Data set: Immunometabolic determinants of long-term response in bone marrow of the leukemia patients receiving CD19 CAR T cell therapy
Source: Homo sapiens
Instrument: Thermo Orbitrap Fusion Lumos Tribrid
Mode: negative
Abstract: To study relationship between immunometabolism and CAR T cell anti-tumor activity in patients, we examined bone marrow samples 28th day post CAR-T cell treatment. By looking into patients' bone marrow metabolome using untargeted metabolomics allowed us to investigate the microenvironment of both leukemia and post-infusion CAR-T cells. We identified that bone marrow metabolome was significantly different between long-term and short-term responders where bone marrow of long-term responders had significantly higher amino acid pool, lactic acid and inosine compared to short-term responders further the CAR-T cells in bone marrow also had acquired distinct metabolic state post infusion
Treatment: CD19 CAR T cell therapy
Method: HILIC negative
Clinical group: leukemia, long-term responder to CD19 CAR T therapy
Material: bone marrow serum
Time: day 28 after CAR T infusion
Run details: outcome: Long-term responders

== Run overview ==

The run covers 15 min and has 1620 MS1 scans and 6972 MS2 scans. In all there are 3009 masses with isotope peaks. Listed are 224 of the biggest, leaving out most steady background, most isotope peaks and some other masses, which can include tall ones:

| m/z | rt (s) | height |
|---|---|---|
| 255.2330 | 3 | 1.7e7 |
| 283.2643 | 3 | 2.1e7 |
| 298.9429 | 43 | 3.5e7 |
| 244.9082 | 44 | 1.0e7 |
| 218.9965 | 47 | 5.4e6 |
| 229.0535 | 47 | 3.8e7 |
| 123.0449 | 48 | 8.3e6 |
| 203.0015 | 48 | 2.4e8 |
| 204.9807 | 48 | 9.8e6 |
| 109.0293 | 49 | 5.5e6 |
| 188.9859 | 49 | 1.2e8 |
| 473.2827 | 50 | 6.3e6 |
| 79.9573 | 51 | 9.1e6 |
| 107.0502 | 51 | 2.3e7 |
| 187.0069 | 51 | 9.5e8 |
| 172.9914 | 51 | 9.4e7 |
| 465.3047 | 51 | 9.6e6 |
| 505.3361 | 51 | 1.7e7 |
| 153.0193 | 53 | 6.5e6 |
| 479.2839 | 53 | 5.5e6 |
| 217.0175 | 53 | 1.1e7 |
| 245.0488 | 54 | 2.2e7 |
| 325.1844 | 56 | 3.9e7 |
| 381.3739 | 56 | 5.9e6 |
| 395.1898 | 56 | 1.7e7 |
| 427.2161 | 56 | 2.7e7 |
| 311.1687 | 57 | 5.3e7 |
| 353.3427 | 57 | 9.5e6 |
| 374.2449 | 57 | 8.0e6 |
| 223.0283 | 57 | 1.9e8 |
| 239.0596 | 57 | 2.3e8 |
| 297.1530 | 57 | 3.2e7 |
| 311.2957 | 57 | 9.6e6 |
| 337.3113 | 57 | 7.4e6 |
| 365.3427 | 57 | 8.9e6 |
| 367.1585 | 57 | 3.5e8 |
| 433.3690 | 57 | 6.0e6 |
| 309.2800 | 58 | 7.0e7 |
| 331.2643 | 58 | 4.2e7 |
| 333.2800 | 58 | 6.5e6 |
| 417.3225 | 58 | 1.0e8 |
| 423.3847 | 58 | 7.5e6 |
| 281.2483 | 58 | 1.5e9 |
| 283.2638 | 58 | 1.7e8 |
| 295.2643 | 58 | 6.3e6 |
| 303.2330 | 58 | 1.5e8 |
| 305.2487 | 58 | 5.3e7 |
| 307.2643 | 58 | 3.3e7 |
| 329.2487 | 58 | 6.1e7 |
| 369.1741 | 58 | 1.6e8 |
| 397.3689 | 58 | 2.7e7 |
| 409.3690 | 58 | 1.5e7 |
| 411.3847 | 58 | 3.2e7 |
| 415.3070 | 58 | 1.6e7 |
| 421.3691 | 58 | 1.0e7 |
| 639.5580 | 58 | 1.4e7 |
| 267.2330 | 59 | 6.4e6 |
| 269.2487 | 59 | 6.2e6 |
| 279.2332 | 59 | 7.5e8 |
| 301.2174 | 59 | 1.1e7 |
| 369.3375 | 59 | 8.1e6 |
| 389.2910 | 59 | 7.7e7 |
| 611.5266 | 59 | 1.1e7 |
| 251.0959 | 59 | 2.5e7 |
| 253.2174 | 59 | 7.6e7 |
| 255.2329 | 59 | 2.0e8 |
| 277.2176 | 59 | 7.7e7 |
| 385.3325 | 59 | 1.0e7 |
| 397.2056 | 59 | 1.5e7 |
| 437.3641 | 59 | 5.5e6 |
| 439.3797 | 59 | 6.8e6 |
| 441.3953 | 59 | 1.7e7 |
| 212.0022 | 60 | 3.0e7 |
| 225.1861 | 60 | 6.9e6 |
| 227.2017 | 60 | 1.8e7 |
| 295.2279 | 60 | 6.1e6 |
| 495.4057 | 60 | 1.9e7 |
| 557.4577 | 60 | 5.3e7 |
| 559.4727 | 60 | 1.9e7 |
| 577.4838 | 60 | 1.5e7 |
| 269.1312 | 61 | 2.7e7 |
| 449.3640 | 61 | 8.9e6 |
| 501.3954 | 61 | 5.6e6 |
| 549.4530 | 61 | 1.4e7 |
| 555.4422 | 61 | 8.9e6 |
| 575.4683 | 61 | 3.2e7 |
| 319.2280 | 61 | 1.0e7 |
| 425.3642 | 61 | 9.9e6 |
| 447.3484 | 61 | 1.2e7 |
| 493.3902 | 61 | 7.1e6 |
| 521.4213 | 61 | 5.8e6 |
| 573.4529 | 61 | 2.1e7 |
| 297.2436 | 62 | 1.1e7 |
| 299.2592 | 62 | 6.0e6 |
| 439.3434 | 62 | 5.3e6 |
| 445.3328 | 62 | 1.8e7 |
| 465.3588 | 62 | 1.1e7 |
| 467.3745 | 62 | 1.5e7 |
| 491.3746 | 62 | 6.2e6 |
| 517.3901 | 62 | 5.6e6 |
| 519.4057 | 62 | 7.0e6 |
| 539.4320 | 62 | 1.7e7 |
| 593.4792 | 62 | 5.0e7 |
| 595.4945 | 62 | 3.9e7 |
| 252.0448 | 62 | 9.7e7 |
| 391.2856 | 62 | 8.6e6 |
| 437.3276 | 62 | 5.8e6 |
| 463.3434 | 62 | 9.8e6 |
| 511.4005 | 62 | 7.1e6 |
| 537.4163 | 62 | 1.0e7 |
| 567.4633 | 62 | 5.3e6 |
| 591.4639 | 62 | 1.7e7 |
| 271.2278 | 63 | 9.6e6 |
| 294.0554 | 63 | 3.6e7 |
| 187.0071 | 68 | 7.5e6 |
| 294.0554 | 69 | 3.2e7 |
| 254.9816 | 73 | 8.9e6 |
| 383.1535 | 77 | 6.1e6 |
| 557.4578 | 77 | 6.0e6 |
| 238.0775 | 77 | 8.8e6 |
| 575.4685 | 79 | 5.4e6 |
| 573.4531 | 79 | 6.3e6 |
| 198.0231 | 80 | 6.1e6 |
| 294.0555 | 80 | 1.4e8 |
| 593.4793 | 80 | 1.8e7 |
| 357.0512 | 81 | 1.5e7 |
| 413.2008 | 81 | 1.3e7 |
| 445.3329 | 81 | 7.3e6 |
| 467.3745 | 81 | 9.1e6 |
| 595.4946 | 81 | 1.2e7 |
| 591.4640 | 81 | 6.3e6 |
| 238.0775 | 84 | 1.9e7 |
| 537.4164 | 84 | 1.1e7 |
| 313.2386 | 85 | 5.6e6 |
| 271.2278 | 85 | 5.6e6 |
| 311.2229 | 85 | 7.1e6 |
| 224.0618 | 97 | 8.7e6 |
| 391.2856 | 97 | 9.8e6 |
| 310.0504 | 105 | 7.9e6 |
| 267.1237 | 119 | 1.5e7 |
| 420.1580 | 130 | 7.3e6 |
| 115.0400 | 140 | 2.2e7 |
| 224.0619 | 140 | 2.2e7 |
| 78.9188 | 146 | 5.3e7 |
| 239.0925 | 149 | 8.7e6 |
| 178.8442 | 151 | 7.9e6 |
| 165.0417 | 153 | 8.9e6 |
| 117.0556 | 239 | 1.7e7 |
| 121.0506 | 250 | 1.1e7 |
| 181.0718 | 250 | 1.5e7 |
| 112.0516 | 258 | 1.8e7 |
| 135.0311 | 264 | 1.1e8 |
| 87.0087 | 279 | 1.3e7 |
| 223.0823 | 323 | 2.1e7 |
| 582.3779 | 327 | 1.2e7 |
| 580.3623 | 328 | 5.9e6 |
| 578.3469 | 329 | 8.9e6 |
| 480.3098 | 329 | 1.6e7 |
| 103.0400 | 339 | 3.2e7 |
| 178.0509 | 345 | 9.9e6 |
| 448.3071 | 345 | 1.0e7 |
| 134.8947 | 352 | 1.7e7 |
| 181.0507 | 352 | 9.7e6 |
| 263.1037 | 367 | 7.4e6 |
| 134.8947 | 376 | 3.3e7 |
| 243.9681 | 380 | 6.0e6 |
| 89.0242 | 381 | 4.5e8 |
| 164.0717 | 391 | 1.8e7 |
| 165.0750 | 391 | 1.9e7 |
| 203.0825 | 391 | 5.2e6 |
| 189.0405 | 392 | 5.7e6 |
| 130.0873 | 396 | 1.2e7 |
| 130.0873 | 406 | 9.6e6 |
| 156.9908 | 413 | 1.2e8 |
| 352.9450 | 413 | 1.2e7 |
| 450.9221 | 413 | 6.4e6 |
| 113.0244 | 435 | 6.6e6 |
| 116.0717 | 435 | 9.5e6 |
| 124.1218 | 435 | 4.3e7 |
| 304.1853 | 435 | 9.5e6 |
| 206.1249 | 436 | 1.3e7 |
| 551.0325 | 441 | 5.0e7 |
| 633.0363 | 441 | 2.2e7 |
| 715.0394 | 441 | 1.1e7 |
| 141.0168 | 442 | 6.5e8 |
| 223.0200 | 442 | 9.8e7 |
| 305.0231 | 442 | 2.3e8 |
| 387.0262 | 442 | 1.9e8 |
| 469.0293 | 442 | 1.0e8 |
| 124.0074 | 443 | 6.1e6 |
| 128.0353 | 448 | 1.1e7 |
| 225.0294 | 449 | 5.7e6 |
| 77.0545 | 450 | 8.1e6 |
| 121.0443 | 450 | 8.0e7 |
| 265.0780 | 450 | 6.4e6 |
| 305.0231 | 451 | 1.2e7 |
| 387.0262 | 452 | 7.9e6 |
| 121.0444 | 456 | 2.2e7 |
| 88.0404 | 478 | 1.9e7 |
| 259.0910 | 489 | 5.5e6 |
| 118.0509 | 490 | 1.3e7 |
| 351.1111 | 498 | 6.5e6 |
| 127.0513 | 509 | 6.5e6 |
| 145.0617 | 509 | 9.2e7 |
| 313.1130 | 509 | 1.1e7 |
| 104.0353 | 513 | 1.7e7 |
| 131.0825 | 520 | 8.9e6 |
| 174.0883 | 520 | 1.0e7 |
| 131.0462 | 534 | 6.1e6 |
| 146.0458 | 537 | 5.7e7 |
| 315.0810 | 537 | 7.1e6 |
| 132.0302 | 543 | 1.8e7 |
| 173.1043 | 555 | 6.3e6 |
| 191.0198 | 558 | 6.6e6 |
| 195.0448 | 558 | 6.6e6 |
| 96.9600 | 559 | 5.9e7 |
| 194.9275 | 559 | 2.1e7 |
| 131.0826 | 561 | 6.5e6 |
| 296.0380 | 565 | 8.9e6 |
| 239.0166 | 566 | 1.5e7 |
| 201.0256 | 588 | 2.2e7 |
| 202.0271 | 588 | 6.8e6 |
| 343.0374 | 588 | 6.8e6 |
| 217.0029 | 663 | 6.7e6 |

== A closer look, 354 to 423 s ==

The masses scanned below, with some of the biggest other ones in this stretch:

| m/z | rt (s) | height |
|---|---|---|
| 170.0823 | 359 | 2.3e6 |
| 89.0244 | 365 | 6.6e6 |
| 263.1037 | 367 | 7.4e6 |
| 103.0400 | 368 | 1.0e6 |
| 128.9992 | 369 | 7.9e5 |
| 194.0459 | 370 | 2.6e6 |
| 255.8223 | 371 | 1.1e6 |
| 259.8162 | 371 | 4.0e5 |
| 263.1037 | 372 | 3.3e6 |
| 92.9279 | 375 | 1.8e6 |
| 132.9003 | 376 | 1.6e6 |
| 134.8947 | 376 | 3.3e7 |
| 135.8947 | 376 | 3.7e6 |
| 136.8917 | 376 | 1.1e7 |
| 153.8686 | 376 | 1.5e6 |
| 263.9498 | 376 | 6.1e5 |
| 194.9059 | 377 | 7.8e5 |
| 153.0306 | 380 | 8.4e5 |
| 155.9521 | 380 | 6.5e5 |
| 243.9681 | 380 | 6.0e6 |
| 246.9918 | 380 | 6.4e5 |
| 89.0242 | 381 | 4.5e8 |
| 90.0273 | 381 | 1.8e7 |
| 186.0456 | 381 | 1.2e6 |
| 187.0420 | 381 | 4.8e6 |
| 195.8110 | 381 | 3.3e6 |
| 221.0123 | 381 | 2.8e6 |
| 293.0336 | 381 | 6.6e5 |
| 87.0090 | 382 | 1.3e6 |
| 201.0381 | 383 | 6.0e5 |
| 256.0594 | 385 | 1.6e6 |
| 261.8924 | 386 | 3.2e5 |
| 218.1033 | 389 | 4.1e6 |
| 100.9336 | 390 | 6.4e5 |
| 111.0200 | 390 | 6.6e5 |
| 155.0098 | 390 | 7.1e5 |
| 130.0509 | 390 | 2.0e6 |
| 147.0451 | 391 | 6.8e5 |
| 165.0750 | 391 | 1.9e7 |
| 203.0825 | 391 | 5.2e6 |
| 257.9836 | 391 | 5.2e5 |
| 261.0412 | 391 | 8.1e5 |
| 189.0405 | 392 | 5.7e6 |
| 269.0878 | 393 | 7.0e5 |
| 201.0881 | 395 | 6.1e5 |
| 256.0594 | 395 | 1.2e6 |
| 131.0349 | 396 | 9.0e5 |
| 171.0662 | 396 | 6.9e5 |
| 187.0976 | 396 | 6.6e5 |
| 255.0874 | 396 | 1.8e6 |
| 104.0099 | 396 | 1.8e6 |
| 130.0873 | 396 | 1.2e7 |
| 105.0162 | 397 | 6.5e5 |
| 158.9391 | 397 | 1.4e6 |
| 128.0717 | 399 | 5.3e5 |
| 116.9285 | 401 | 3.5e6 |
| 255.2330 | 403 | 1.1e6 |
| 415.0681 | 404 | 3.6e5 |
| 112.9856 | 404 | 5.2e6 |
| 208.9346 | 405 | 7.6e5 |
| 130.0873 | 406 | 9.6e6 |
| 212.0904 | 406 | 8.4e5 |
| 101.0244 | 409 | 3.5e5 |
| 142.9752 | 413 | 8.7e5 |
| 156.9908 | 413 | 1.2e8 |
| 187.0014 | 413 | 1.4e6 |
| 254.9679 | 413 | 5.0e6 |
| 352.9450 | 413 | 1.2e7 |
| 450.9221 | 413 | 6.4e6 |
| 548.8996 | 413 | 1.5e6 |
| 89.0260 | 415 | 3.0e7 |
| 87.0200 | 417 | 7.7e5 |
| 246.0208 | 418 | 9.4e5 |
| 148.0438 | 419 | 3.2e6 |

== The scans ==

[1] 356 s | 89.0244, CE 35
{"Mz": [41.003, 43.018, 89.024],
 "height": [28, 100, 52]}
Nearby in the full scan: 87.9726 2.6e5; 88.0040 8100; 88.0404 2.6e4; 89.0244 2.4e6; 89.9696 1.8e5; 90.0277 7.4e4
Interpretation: Ion formula C3H5O3-; adduct and structure open.
Peak assignments:
- 41.003 C2HO-
- 43.018 C2H3O-
- 89.024 C3H5O3- (precursor)

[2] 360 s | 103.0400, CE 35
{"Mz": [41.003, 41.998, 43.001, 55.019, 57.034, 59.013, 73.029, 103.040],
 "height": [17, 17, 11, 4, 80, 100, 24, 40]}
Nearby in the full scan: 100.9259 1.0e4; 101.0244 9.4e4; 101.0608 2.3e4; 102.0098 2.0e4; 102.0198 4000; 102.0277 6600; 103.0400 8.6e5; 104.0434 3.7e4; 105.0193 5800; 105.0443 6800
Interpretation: Ion formula C4H7O3-; adduct and structure open.
Peak assignments:
- 41.003 C2HO-
- 55.019 C3H3O-
- 57.034 C3H5O-
- 59.013 C2H3O2-
- 73.029 C3H5O2-
- 103.040 C4H7O3- (precursor)

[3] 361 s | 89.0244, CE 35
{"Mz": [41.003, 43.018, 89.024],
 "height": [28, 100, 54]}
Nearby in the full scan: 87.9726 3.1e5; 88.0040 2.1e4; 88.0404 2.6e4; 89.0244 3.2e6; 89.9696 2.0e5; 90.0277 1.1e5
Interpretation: Ion formula C3H5O3-; adduct and structure open.
Peak assignments:
- 41.003 C2HO-
- 43.018 C2H3O-
- 89.024 C3H5O3- (precursor)

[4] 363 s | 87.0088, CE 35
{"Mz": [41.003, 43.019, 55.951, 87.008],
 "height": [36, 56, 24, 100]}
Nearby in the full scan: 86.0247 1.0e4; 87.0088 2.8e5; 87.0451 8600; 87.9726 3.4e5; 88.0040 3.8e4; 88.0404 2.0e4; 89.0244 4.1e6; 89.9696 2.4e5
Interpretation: Ion formula C3H3O3-; adduct and structure open.
Peak assignments:
- 41.003 C2HO-
- 43.019 C2H3O-
- 87.008 C3H3O3- (precursor)

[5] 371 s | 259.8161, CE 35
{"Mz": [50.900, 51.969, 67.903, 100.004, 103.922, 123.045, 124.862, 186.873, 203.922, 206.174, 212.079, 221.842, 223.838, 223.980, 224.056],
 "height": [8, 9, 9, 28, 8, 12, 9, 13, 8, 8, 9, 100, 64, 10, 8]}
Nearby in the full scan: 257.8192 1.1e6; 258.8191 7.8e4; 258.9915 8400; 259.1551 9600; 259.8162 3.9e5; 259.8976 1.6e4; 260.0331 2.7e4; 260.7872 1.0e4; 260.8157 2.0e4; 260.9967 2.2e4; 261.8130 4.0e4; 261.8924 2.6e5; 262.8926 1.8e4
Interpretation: Reads as inorganic or metal-containing ion.

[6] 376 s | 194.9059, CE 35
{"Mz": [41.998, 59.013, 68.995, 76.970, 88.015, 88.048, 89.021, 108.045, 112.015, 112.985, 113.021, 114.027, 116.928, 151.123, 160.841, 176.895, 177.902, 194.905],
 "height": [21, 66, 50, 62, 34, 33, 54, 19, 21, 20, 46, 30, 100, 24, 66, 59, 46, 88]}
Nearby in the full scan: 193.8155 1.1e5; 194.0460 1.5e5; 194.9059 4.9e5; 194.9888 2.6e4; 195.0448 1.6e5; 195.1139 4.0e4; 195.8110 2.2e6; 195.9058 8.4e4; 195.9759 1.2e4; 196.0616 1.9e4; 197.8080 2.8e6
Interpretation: Likely iron adduct ion: FeC2H3O5S-. A better scan would help confirm this.

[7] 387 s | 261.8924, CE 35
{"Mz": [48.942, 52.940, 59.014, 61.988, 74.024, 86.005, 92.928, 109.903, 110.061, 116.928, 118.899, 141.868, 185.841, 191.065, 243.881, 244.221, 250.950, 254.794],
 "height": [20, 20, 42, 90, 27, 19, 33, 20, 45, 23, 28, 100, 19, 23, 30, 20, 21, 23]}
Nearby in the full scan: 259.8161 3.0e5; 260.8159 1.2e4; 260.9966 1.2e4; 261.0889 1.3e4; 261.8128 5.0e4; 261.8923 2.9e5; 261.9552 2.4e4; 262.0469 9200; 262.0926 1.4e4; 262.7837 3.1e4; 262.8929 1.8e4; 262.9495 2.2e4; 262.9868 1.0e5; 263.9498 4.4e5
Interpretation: Neutral losses: H2O to 243.881. Fragments with one fitting formula: 59.014 C2H3O2-.

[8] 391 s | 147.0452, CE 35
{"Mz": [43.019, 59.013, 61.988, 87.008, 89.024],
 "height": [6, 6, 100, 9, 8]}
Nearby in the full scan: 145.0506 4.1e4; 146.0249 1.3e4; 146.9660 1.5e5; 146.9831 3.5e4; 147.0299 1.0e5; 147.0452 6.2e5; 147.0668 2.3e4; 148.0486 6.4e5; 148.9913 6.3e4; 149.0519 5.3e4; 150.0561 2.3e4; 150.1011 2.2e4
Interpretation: Unknown.

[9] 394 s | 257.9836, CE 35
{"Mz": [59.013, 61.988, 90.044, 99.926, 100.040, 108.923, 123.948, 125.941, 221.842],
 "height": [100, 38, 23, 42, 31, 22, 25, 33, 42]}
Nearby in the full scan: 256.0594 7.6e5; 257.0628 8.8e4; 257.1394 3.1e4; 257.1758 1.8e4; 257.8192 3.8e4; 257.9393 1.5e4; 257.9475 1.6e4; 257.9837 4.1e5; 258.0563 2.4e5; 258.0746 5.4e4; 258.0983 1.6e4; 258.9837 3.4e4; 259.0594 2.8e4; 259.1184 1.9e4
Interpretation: Neutral losses: C5H8O4 to 125.941.

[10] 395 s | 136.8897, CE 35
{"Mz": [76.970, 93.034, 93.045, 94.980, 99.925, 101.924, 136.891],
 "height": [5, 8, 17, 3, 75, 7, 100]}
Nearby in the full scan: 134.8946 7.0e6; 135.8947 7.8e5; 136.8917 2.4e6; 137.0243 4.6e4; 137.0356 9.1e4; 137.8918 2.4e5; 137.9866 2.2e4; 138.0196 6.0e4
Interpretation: Reads as inorganic or metal-containing ion.

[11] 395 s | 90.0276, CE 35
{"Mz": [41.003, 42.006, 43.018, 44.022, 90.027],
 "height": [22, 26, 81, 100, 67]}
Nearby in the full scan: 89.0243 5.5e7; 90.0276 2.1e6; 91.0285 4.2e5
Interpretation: Ion formula C3H5O3-; adduct and structure open. What was isolated is the M+1 isotope of that ion.

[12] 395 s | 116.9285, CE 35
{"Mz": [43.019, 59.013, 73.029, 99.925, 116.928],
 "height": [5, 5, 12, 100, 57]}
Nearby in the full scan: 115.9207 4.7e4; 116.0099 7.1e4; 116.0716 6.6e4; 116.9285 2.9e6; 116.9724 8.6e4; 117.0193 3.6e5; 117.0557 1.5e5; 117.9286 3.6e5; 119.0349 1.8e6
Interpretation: Unassigned.

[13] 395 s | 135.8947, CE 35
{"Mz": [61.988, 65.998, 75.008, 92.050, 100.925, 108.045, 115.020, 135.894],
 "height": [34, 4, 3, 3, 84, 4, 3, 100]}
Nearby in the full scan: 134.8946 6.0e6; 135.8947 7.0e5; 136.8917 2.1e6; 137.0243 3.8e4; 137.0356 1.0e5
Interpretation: Reads as inorganic or metal-containing ion.

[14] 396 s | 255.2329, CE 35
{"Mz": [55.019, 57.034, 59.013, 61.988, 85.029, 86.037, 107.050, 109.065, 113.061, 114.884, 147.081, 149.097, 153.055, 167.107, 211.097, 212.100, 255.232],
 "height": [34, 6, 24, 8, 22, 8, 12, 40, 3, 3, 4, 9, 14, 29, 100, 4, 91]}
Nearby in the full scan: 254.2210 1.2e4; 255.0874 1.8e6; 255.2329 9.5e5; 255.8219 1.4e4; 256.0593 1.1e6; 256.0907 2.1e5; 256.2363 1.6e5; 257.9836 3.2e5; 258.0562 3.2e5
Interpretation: C16H31O2-; most likely C16H32O2 as [M-H]-. No structure assigned. The spectrum may be mixed.

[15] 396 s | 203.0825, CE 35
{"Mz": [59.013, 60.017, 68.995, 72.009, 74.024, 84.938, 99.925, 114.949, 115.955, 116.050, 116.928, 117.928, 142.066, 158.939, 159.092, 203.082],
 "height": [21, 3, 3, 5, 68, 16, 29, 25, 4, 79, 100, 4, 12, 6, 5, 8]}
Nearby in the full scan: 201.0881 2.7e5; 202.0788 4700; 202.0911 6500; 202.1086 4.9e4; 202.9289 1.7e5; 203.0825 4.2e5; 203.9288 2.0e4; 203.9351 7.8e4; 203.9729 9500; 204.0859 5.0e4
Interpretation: C11H11N2O2-; most likely C11H12N2O2 as [M-H]-. No structure assigned.
Peak assignments:
- 59.013 C2H3O2-
- 72.009 C2H2NO2-
- 74.024 C2H4NO2-
- 116.050 C8H6N-
- 142.066 C10H8N-
- 159.092 C10H11N2-
- 203.082 C11H11N2O2- (precursor)
Structure candidates for C11H12N2O2 [M-H]-, most likely first:
- Tryptophan, NC(Cc1c[nH]c2ccccc12)C(=O)O: 34%
- other: 66%

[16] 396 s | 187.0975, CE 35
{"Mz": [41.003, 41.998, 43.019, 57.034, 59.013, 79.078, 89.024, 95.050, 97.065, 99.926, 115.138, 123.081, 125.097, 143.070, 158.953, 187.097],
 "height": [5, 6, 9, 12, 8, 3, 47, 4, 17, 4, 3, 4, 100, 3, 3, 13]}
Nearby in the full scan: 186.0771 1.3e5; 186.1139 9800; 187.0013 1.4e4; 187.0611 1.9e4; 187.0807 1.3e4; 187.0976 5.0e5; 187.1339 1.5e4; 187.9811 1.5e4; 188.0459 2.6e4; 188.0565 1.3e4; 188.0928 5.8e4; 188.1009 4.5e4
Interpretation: Tentatively Azelaic acid, O=C(O)CCCCCCCC(=O)O or a related isomer (C9H16O4, [M-H]-).
Peak assignments:
- 41.003 C2HO-
- 43.019 C2H3O-
- 57.034 C3H5O-
- 59.013 C2H3O2-
- 89.024 C3H5O3-
- 97.065 C6H9O-
- 123.081 C8H11O-
- 125.097 C8H13O-
- 187.097 C9H15O4- (precursor)
Structure candidates for C9H16O4 [M-H]-, most likely first:
- Azelaic acid, O=C(O)CCCCCCCC(=O)O: 42%
- other: 58%

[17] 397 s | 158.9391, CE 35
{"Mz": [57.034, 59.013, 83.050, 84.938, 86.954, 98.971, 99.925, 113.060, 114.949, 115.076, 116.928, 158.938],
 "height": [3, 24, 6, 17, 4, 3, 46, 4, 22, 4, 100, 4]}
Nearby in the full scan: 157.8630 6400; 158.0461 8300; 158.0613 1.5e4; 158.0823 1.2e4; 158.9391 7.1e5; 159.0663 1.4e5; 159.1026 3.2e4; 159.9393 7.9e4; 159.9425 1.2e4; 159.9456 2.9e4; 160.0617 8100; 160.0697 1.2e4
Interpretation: Reads as inorganic or metal-containing ion.

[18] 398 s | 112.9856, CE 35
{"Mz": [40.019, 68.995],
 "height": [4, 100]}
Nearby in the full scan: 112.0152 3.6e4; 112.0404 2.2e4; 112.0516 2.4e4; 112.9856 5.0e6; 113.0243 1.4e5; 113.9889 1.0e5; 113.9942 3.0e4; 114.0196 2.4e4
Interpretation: Tentatively Trifluoroacetic acid, O=C(O)C(F)(F)F or a related isomer (C2HF3O2, [M-H]-). Likely class: Carboxylic acids and derivatives.
Peak assignments:
- 68.995 CF3-
Structure candidates for C2HF3O2 [M-H]-, most likely first:
- Trifluoroacetic acid, O=C(O)C(F)(F)F: 49%
- other: 51%

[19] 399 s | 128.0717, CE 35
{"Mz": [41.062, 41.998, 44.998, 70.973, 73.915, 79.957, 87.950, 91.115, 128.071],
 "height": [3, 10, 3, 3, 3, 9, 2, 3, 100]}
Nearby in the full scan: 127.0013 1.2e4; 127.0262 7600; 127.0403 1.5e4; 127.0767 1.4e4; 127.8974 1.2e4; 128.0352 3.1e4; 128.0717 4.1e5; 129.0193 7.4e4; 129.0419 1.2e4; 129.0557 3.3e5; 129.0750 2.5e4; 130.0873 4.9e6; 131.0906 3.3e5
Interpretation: Ion formula C6H10NO2-; adduct and structure open.

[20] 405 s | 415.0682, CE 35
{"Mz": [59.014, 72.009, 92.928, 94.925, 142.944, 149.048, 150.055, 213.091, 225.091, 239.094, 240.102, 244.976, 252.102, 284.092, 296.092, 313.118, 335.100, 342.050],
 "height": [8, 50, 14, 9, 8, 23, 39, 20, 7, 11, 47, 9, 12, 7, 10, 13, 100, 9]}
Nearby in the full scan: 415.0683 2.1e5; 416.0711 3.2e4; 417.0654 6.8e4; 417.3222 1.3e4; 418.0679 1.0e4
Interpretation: Neutral losses: HPO3 to 335.100. Fragments with one fitting formula: 72.009 C2H2NO2-, 59.014 C2H3O2-.

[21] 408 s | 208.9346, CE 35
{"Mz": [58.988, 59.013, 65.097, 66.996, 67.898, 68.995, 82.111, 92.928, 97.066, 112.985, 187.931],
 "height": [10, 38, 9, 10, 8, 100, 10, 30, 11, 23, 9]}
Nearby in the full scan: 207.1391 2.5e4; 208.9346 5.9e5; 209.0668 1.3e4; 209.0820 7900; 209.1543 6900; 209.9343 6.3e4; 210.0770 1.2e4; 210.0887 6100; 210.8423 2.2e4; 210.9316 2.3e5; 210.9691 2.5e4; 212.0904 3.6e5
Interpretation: Unassigned.

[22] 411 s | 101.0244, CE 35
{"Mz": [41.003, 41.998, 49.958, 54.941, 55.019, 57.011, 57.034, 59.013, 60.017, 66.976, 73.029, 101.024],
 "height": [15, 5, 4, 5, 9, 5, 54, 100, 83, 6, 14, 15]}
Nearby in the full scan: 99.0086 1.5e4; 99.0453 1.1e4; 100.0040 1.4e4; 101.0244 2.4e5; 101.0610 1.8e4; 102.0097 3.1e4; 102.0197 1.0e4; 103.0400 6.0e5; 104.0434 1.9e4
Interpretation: Ion formula C4H5O3-; adduct and structure open.
Peak assignments:
- 41.003 C2HO-
- 55.019 C3H3O-
- 57.034 C3H5O-
- 59.013 C2H3O2-
- 73.029 C3H5O2-
- 101.024 C4H5O3- (precursor)

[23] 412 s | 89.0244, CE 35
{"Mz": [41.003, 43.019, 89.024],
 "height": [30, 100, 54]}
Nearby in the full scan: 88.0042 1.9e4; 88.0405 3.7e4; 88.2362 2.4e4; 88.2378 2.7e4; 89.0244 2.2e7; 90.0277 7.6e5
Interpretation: Ion formula C3H5O3-; adduct and structure open.
Peak assignments:
- 41.003 C2HO-
- 43.019 C2H3O-
- 89.024 C3H5O3- (precursor)

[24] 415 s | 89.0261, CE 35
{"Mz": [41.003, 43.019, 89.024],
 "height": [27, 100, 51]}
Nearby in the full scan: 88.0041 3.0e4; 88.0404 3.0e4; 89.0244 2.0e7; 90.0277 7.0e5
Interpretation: Ion formula C3H5O3-; adduct and structure open.
Peak assignments:
- 41.003 C2HO-
- 43.019 C2H3O-
- 89.024 C3H5O3- (precursor)

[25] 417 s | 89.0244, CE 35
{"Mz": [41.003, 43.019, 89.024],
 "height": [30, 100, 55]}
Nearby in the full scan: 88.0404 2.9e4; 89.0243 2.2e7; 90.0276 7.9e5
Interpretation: Ion formula C3H5O3-; adduct and structure open. Possibly formed in the source.
Peak assignments:
- 41.003 C2HO-
- 43.019 C2H3O-
- 89.024 C3H5O3- (precursor)

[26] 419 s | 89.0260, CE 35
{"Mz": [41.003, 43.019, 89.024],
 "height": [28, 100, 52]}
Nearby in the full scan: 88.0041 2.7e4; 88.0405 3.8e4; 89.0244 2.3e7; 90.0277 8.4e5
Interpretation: Ion formula C3H5O3-; adduct and structure open.
Peak assignments:
- 41.003 C2HO-
- 43.019 C2H3O-
- 89.024 C3H5O3- (precursor)

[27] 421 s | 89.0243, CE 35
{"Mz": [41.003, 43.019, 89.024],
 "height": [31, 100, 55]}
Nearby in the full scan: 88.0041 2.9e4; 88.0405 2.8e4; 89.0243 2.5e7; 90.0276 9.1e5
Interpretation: Ion formula C3H5O3-; adduct and structure open.
Peak assignments:
- 41.003 C2HO-
- 43.019 C2H3O-
- 89.024 C3H5O3- (precursor)

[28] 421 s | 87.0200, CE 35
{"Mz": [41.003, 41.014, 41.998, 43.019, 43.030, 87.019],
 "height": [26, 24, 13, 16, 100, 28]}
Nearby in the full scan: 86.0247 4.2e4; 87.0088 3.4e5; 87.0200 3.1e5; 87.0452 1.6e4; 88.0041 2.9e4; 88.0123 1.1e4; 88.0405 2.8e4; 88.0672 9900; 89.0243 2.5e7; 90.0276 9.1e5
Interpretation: Ion formula C2H3N2O2-; adduct and structure open. Likely class: Carboxylic acids and derivatives.
Peak assignments:
- 41.998 CNO-
- 87.019 C2H3N2O2- (precursor)

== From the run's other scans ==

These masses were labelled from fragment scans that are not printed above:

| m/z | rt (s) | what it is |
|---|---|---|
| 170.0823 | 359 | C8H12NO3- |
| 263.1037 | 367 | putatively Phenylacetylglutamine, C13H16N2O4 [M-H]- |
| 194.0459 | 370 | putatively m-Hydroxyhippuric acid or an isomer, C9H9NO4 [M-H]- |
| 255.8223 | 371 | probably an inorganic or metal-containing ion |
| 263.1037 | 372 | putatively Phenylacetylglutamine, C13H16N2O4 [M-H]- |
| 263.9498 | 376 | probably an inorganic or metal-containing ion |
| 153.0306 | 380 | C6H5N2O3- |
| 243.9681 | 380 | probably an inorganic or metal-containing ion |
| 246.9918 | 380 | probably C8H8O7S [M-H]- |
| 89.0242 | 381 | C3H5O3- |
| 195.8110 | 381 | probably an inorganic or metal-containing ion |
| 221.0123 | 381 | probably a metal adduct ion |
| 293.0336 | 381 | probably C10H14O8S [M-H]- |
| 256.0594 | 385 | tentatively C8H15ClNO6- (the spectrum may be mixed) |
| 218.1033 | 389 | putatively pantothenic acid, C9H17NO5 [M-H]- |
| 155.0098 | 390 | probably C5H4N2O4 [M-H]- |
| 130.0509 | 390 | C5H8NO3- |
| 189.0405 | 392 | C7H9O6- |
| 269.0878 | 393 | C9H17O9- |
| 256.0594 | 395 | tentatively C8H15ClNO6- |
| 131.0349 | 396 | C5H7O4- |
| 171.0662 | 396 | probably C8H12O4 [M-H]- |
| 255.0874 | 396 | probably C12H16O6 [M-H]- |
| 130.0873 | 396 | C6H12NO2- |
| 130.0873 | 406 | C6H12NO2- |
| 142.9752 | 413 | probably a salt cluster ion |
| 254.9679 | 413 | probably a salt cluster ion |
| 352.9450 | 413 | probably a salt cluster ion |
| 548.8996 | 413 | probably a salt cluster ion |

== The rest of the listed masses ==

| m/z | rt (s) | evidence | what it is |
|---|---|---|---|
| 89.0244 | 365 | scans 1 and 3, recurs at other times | C3H5O3- (perhaps background, or a peak's tail) |
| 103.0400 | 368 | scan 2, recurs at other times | C4H7O3- (perhaps background, or a peak's tail) |
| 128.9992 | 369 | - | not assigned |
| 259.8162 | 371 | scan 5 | probably an inorganic or metal-containing ion |
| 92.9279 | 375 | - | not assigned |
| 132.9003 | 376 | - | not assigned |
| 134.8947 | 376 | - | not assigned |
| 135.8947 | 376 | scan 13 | probably an inorganic or metal-containing ion |
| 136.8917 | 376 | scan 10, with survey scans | probably an isotope peak of 134.8947 |
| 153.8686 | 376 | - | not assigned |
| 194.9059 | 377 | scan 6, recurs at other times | probably an iron adduct ion (perhaps background, or a peak's tail) |
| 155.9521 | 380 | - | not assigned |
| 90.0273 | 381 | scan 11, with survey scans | probably an isotope peak of 89.0242 |
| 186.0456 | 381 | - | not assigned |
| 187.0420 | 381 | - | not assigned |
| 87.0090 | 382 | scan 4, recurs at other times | C3H3O3- (perhaps background, or a peak's tail) |
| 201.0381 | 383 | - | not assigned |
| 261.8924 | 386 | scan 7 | not assigned |
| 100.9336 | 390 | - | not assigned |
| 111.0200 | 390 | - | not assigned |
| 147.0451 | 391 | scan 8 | not assigned |
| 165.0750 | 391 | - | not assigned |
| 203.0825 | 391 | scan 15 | probably C11H12N2O2 [M-H]- |
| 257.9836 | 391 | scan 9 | not assigned |
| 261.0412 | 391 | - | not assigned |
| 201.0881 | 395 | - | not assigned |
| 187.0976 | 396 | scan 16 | tentatively Azelaic acid or an isomer, C9H16O4 [M-H]- |
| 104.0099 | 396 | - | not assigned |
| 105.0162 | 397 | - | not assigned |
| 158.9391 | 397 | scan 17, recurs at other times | probably an inorganic or metal-containing ion (perhaps background, or a peak's tail) |
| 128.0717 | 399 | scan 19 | probably C6H10NO2- |
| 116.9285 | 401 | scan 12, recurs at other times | not assigned (perhaps background, or a peak's tail) |
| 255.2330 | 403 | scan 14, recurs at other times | probably C16H32O2 [M-H]- (the spectrum may be mixed) (perhaps background, or a peak's tail) |
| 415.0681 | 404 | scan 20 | not assigned |
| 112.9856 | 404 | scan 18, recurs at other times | tentatively Trifluoroacetic acid or an isomer, C2HF3O2 [M-H]-, usually a lab contaminant (perhaps background, or a peak's tail) |
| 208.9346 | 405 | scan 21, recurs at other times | not assigned (perhaps background, or a peak's tail) |
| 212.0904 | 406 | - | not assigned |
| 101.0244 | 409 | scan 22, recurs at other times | C4H5O3- (perhaps background, or a peak's tail) |
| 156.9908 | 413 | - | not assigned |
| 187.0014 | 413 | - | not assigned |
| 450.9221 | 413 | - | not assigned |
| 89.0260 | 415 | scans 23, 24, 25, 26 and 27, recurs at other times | C3H5O3- (perhaps background, or a peak's tail) |
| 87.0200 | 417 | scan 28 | C2H3N2O2- |
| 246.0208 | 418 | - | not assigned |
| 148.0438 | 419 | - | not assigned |